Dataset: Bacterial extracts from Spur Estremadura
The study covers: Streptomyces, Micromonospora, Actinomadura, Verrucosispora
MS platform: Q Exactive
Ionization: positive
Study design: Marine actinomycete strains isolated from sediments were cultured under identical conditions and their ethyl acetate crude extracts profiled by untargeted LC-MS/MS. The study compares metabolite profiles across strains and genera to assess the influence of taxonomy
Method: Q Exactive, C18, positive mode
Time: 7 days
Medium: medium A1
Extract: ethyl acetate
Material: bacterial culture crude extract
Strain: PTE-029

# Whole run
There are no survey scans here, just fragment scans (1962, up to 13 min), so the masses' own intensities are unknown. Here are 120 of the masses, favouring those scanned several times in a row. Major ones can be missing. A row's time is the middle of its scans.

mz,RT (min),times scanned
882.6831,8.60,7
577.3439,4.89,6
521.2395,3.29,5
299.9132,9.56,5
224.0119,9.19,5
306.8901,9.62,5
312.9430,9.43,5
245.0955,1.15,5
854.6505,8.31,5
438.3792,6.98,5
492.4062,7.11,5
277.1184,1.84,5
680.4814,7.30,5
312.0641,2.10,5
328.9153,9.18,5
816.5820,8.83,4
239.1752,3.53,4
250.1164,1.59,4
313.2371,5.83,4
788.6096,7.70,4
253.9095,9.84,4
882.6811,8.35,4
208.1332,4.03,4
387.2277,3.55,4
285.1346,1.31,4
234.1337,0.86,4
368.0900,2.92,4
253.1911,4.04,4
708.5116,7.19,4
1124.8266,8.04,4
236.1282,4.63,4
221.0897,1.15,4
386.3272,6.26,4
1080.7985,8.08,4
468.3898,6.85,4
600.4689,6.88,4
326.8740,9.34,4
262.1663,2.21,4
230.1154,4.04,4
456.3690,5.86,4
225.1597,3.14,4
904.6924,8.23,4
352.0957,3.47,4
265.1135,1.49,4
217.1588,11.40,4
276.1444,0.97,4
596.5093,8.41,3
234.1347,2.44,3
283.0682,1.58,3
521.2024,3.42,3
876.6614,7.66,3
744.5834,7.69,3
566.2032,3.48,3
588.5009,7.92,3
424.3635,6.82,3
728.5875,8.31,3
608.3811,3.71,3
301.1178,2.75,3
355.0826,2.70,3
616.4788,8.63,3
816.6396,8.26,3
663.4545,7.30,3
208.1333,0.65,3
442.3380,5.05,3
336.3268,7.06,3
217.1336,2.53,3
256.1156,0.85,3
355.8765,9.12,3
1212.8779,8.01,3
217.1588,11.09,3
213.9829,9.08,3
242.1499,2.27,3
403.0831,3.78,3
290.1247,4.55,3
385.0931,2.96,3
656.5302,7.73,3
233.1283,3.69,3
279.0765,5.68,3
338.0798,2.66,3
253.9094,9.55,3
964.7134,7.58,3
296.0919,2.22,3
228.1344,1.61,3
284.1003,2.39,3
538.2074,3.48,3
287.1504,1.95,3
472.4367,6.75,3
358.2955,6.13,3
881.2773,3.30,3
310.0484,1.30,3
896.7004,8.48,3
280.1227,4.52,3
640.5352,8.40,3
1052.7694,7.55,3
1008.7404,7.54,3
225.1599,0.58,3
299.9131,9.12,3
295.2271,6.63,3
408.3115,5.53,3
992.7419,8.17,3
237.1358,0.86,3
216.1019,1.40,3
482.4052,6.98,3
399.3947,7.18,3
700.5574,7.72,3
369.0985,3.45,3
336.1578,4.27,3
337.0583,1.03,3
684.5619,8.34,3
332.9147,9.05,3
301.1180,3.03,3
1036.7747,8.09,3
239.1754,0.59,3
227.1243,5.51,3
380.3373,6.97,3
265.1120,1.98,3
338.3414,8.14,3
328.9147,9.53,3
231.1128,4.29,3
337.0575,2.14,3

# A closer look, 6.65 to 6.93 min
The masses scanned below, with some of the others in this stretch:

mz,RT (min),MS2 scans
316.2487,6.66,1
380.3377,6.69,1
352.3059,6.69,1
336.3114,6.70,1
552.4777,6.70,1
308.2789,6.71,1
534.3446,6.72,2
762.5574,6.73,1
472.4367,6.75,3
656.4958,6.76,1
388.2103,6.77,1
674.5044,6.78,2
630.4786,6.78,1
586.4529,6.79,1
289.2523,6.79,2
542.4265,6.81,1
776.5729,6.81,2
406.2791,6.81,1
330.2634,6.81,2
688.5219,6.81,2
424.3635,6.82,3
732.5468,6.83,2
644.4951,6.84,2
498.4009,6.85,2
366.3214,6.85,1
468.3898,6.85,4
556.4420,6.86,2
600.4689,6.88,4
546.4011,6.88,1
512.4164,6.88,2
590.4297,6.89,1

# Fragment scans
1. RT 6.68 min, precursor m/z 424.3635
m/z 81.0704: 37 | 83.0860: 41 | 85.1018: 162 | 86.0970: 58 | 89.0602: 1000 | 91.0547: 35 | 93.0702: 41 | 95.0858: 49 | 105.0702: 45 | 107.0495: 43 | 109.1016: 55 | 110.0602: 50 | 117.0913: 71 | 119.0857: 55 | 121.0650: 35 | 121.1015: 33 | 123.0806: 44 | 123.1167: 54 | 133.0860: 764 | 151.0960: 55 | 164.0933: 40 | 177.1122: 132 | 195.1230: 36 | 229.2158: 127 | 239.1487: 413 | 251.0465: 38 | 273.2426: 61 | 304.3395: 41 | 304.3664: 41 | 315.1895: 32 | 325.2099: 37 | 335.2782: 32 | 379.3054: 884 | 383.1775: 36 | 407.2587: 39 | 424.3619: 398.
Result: Tentatively Laureth-5, CCCCCCCCCCCCOCCOCCOCCOCCOCCO or a related isomer (C22H46O6, [M+NH4]+). (p = 0.68). Class: Organooxygen compounds.
Fragment ions:
- 424.3619: precursor
- 379.3054: C20H43O6+ loss of C2H7N
- 239.1487: C10H23O6+
- 229.2158: C14H29O2+
- 151.0960: C6H15O4+
- 123.1167: C9H15+
- 123.0806: C8H11O+
- 119.0857: C9H11+
- 117.0913: C6H13O2+
- 109.1016: C8H13+
- 107.0495: C7H7O+
- 105.0702: C8H9+
- 95.0858: C7H11+
- 93.0702: C7H9+
- 85.1018: C6H13+
- 83.0860: C6H11+

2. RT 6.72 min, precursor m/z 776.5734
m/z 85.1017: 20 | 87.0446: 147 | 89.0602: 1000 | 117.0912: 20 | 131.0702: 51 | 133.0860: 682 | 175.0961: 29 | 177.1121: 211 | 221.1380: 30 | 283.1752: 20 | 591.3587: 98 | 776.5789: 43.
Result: Tentative composition C38H82NO14+. (p = 0.50).
Fragment ions:
- 776.5789: precursor
- 591.3587: C26H55O14+
- 177.1121: C8H17O4+
- 133.0860: C6H13O3+
- 131.0702: C6H11O3+
- 89.0602: C4H9O2+
- 87.0446: C4H7O2+
Candidates for C38H78O14 [M+NH4]+, with the chance of each:
- CCCCCCCCCCCCOCCOCCOCCOCCOCCOCCOCCOCCOCCOCCOCCOCCOCCO, p=0.42
- something else, p=0.58

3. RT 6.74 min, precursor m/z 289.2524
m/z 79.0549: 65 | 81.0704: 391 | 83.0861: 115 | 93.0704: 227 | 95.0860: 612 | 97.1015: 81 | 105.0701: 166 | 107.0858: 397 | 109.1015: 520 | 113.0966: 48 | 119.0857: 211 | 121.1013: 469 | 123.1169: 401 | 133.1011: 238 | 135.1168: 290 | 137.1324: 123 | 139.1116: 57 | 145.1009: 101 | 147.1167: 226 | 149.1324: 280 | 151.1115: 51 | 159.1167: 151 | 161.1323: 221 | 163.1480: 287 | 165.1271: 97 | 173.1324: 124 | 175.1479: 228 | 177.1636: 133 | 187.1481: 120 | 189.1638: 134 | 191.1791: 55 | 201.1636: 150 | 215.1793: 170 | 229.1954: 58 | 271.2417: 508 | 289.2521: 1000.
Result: Ion formula C20H33O+; adduct and structure open. (p = 1.00).
Fragment ions:
- 289.2521: precursor
- 271.2417: C20H31+ loss of H2O
- 229.1954: C17H25+ loss of C3H8O
- 215.1793: C16H23+ loss of C4H10O
- 201.1636: C15H21+ loss of C5H12O
- 191.1791: C14H23+ loss of C6H10O
- 189.1638: C14H21+
- 187.1481: C14H19+
- 177.1636: C13H21+
- 175.1479: C13H19+
- 173.1324: C13H17+
- 165.1271: C11H17O+
- 163.1480: C12H19+
- 161.1323: C12H17+
- 159.1167: C12H15+
- 151.1115: C10H15O+
- 149.1324: C11H17+
- 147.1167: C11H15+
- 145.1009: C11H13+
- 139.1116: C9H15O+
- 137.1324: C10H17+
- 135.1168: C10H15+
- 133.1011: C10H13+
- 123.1169: C9H15+
- 121.1013: C9H13+
- 119.0857: C9H11+
- 113.0966: C7H13O+
- 109.1015: C8H13+
- 107.0858: C8H11+
- 105.0701: C8H9+
- 97.1015: C7H13+
- 95.0860: C7H11+
- 93.0704: C7H9+
- 83.0861: C6H11+
- 81.0704: C6H9+
- 79.0549: C6H7+

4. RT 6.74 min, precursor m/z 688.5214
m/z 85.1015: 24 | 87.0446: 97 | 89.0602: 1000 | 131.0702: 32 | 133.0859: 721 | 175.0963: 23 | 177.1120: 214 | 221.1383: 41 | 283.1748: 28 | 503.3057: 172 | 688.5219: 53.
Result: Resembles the [M+NH4]+ spectrum of Polidocanol (CCCCCCCCCCCCOCCOCCOCCOCCOCCOCCOCCOCCOCCO, m/z 600.4681); the precursor differs by +C4H8O2. (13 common, 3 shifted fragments) So [M+NH4]+ of C34H70O12. The link is tentative.
Fragment ions:
- 688.5219: precursor
- 503.3057: C22H47O12+
- 283.1748: C12H27O7+
- 221.1383: C10H21O5+
- 177.1120: C8H17O4+
- 175.0963: C8H15O4+
- 133.0859: C6H13O3+
- 131.0702: C6H11O3+
- 89.0602: C4H9O2+
- 87.0446: C4H7O2+
- 85.1015: C6H13+

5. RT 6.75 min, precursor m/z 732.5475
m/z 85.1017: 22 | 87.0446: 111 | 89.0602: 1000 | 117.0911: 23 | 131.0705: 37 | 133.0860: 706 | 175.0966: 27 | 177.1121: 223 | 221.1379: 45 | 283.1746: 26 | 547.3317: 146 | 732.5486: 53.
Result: Tentatively CCCCCCCCCCCCOCCOCCOCCOCCOCCOCCOCCOCCOCCOCCOCCOCCO or a related isomer (C36H74O13, [M+NH4]+). (p = 0.53). Class: Organooxygen compounds.
Fragment ions:
- 732.5486: precursor
- 547.3317: C24H51O13+
- 221.1379: C10H21O5+
- 177.1121: C8H17O4+
- 133.0860: C6H13O3+
- 89.0602: C4H9O2+
- 87.0446: C4H7O2+

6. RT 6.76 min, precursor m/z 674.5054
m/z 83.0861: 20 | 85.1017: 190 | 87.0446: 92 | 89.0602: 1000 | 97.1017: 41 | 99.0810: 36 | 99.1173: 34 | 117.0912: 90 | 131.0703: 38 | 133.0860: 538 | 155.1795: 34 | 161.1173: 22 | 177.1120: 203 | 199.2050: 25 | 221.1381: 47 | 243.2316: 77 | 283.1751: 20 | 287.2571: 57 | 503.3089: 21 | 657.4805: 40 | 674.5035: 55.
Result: Tentatively CCCCCCCCCCCOCCOCCOCCOCCOCCOCCOCCOCCOCCOCCOCCO or a related isomer (C33H68O12, [M+NH4]+). (p = 0.62).
Fragment ions:
- 674.5035: precursor
- 657.4805: C33H69O12+ loss of NH3
- 287.2571: C17H35O3+
- 243.2316: C15H31O2+
- 221.1381: C10H21O5+
- 177.1120: C8H17O4+
- 133.0860: C6H13O3+
- 117.0912: C6H13O2+
- 97.1017: C7H13+
- 89.0602: C4H9O2+
- 87.0446: C4H7O2+
- 85.1017: C6H13+

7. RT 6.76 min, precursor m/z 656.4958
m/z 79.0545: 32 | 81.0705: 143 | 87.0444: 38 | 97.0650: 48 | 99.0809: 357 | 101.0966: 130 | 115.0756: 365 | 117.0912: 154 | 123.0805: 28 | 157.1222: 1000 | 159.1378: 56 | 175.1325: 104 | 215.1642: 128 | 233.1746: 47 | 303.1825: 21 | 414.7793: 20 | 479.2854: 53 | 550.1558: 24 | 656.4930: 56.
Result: Ion C33H70NO11+, likely [M+NH4]+ of C33H66O11; structure open. (p = 0.87).
Fragment ions:
- 656.4930: precursor
- 233.1746: C12H25O4+
- 215.1642: C12H23O3+
- 175.1325: C9H19O3+
- 159.1378: C9H19O2+
- 157.1222: C9H17O2+
- 117.0912: C6H13O2+
- 115.0756: C6H11O2+
- 101.0966: C6H13O+
- 99.0809: C6H11O+
- 97.0650: C6H9O+
- 81.0705: C6H9+
Candidates for C33H66O11 [M+NH4]+, with the chance of each:
- C=CCOCC(C)OCC(C)OCC(C)OCC(C)OCC(C)OCC(C)OCC(C)OCC(C)OCC(C)OCC(C)O (in silico), p=0.15
- C=CCOC(C)COC(C)COC(C)COC(C)COC(C)COC(C)COC(C)COC(C)COC(C)COC(C)CO (in silico), p=0.05
- something else, p=0.80

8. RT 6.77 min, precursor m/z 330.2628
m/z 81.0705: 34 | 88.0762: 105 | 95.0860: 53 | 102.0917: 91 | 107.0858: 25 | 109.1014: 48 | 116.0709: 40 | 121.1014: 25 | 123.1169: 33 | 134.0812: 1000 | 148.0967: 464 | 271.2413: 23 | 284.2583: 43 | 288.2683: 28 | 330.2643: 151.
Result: Ion formula C18H36NO4+; adduct and structure open. (p = 0.98).
Fragment ions:
- 330.2643: precursor
- 284.2583: C17H34NO2+ loss of CH2O2
- 148.0967: C6H14NO3+
- 134.0812: C5H12NO3+
- 109.1014: C8H13+
- 102.0917: C5H12NO+
- 95.0860: C7H11+
- 88.0762: C4H10NO+

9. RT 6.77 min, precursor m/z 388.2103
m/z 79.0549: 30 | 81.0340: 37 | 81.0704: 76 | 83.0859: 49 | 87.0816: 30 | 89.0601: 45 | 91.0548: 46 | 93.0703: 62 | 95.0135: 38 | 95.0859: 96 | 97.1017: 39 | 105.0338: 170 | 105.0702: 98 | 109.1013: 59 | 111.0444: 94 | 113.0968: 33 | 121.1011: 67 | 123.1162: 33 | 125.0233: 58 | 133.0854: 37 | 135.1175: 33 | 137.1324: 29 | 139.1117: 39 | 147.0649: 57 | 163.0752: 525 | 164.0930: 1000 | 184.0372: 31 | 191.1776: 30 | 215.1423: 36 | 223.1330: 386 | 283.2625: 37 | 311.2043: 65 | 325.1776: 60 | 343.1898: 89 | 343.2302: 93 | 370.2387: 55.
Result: Tentative composition C22H30NO5+. This scan alone may not settle the call. (p = 0.90).
Fragment ions:
- 343.1898: C21H27O4+ loss of CH3NO
- 223.1330: C13H19O3+
- 163.0752: C10H11O2+
- 147.0649: C6H11O4+
- 125.0233: C6H5O3+
- 121.1011: C9H13+
- 111.0444: C6H7O2+
- 109.1013: C8H13+
- 105.0702: C8H9+
- 105.0338: C7H5O+
- 95.0859: C7H11+
- 93.0703: C7H9+
- 91.0548: C7H7+
- 83.0859: C6H11+
- 81.0704: C6H9+

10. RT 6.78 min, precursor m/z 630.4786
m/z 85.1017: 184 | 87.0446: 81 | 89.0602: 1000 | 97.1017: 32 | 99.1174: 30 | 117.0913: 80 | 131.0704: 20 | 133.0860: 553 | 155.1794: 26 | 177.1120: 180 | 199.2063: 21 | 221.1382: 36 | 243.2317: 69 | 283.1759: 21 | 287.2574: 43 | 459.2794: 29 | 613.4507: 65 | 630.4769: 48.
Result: Tentatively CCCCCCCCCCCOCCOCCOCCOCCOCCOCCOCCOCCOCCOCCO or a related isomer (C31H64O11, [M+NH4]+). (p = 0.58).
Fragment ions:
- 630.4769: precursor
- 613.4507: C31H65O11+ loss of NH3
- 287.2574: C17H35O3+
- 243.2317: C15H31O2+
- 177.1120: C8H17O4+
- 133.0860: C6H13O3+
- 117.0913: C6H13O2+
- 89.0602: C4H9O2+
- 87.0446: C4H7O2+
- 85.1017: C6H13+

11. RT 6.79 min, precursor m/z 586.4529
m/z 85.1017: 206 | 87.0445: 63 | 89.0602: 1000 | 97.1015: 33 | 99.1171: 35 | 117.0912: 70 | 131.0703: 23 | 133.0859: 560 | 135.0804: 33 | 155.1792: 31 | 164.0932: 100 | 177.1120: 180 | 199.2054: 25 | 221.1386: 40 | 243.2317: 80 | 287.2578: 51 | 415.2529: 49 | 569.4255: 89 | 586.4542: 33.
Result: Tentatively CCCCCCCCCCCOCCOCCOCCOCCOCCOCCOCCOCCOCCO or a related isomer (C29H60O10, [M+NH4]+). (p = 0.60).
Fragment ions:
- 586.4542: precursor
- 569.4255: C29H61O10+ loss of NH3
- 415.2529: C18H39O10+
- 287.2578: C17H35O3+
- 243.2317: C15H31O2+
- 177.1120: C8H17O4+
- 133.0859: C6H13O3+
- 117.0912: C6H13O2+
- 89.0602: C4H9O2+
- 87.0445: C4H7O2+
- 85.1017: C6H13+

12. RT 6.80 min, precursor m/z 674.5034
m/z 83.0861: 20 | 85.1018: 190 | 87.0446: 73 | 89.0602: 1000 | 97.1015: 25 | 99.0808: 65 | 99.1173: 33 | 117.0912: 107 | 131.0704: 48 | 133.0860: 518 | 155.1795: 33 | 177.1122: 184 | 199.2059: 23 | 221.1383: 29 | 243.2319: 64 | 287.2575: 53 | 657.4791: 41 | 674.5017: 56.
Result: Tentatively CCCCCCCCCCCOCCOCCOCCOCCOCCOCCOCCOCCOCCOCCOCCO or a related isomer (C33H68O12, [M+NH4]+). (p = 0.62).
Fragment ions:
- 674.5017: precursor
- 657.4791: C33H69O12+ loss of NH3
- 287.2575: C17H35O3+
- 243.2319: C15H31O2+
- 177.1122: C8H17O4+
- 133.0860: C6H13O3+
- 131.0704: C6H11O3+
- 117.0912: C6H13O2+
- 99.0808: C6H11O+
- 89.0602: C4H9O2+
- 87.0446: C4H7O2+
- 85.1018: C6H13+

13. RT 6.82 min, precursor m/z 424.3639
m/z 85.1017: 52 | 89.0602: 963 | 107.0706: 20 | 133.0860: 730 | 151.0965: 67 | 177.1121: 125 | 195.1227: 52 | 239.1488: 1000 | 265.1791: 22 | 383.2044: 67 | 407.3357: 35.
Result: Likely Laureth-5, CCCCCCCCCCCCOCCOCCOCCOCCOCCO or a close isomer (C22H46O6, [M+NH4]+). (p = 0.77).
Fragment ions:
- 239.1488: C10H23O6+
- 195.1227: C8H19O5+
- 151.0965: C6H15O4+
- 85.1017: C6H13+
Candidates for C22H46O6 [M+NH4]+, with the chance of each:
- Laureth-5, CCCCCCCCCCCCOCCOCCOCCOCCOCCO, p=0.48
- CCCCCCCCCCC(C)OCCOCCOCCOCCOCCO, p=0.17
- CCCCCCCCCC(CC)OCCOCCOCCOCCOCCO, p=0.09
- CCCCCCCC(CCCC)OCCOCCOCCOCCOCCO, p=0.04
- something else, p=0.22

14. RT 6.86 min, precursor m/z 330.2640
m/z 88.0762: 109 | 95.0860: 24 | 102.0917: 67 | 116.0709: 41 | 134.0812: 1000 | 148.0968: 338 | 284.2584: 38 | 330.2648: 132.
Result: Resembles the [M+H]+ spectrum of Thr-C13:0 (CCCCCCCCCCCCC(=O)NC(C(=O)O)C(C)O, m/z 316.2482); the precursor differs by +CH2. 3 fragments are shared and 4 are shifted. Formula C18H35NO4, [M+H]+. The link is tentative.
Fragment ions:
- 330.2648: precursor
- 284.2584: C17H34NO2+ loss of CH2O2
- 134.0812: C5H12NO3+
- 116.0709: C5H10NO2+
- 95.0860: C7H11+
- 88.0762: C4H10NO+

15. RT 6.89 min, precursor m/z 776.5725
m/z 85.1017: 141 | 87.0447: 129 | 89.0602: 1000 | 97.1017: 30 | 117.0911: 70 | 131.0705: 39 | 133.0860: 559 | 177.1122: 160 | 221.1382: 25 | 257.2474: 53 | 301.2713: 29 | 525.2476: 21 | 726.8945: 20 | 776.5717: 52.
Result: Tentative composition C38H82NO14+. (p = 0.50). Class: Organooxygen compounds.
Fragment ions:
- 776.5717: precursor
- 257.2474: C16H33O2+
- 177.1122: C8H17O4+
- 133.0860: C6H13O3+
- 117.0911: C6H13O2+
- 89.0602: C4H9O2+
- 87.0447: C4H7O2+
- 85.1017: C6H13+
Candidates for C38H78O14 [M+NH4]+, with the chance of each:
- CCCCCCCCCCCCOCCOCCOCCOCCOCCOCCOCCOCCOCCOCCOCCOCCOCCO, p=0.42
- something else, p=0.58

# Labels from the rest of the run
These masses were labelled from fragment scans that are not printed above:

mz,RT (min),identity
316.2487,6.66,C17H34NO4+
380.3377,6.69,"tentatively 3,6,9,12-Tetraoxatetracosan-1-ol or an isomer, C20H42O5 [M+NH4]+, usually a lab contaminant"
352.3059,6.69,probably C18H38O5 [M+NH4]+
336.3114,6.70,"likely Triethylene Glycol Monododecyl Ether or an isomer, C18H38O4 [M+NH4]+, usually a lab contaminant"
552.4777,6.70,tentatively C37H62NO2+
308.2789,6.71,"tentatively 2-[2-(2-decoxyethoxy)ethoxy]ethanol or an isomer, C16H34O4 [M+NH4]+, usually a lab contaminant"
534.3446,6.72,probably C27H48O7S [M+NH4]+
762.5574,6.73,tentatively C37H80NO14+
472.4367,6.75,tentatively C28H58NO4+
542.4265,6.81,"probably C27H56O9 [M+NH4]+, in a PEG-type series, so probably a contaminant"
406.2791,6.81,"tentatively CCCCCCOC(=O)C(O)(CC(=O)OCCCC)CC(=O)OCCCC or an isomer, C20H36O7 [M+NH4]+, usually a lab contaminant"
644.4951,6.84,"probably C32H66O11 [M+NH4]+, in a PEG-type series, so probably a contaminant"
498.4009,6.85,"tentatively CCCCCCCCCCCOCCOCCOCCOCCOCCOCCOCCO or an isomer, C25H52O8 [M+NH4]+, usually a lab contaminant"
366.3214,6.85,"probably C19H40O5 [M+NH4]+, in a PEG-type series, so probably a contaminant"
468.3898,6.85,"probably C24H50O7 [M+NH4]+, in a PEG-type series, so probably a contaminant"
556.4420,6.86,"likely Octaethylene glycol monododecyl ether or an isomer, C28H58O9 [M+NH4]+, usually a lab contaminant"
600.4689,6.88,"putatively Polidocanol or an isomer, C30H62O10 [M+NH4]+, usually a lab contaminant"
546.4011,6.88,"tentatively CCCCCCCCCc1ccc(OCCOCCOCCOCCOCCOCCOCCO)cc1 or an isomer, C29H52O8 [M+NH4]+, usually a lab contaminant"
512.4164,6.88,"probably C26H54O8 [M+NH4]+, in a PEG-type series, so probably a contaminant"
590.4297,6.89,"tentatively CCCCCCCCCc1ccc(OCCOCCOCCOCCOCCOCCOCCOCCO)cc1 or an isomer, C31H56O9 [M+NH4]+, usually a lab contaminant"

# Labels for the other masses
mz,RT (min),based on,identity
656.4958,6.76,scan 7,probably C33H66O11 [M+NH4]+
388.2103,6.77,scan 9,tentatively C22H30NO5+
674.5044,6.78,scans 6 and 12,"tentatively CCCCCCCCCCCOCCOCCOCCOCCOCCOCCOCCOCCOCCOCCOCCO or an isomer, C33H68O12 [M+NH4]+, usually a lab contaminant"
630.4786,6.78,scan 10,"tentatively CCCCCCCCCCCOCCOCCOCCOCCOCCOCCOCCOCCOCCOCCO or an isomer, C31H64O11 [M+NH4]+, usually a lab contaminant"
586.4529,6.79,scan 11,"tentatively CCCCCCCCCCCOCCOCCOCCOCCOCCOCCOCCOCCOCCO or an isomer, C29H60O10 [M+NH4]+, usually a lab contaminant"
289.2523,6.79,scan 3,C20H33O+
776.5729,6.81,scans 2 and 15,"tentatively C38H82NO14+, in a PEG-type series, so probably a contaminant"
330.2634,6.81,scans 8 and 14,probably C18H35NO4 [M+H]+
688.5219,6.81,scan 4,"probably C34H70O12 [M+NH4]+, in a PEG-type series, so probably a contaminant"
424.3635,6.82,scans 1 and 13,"likely Laureth-5 or an isomer, C22H46O6 [M+NH4]+, usually a lab contaminant"
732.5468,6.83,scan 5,"tentatively CCCCCCCCCCCCOCCOCCOCCOCCOCCOCCOCCOCCOCCOCCOCCOCCO or an isomer, C36H74O13 [M+NH4]+, usually a lab contaminant"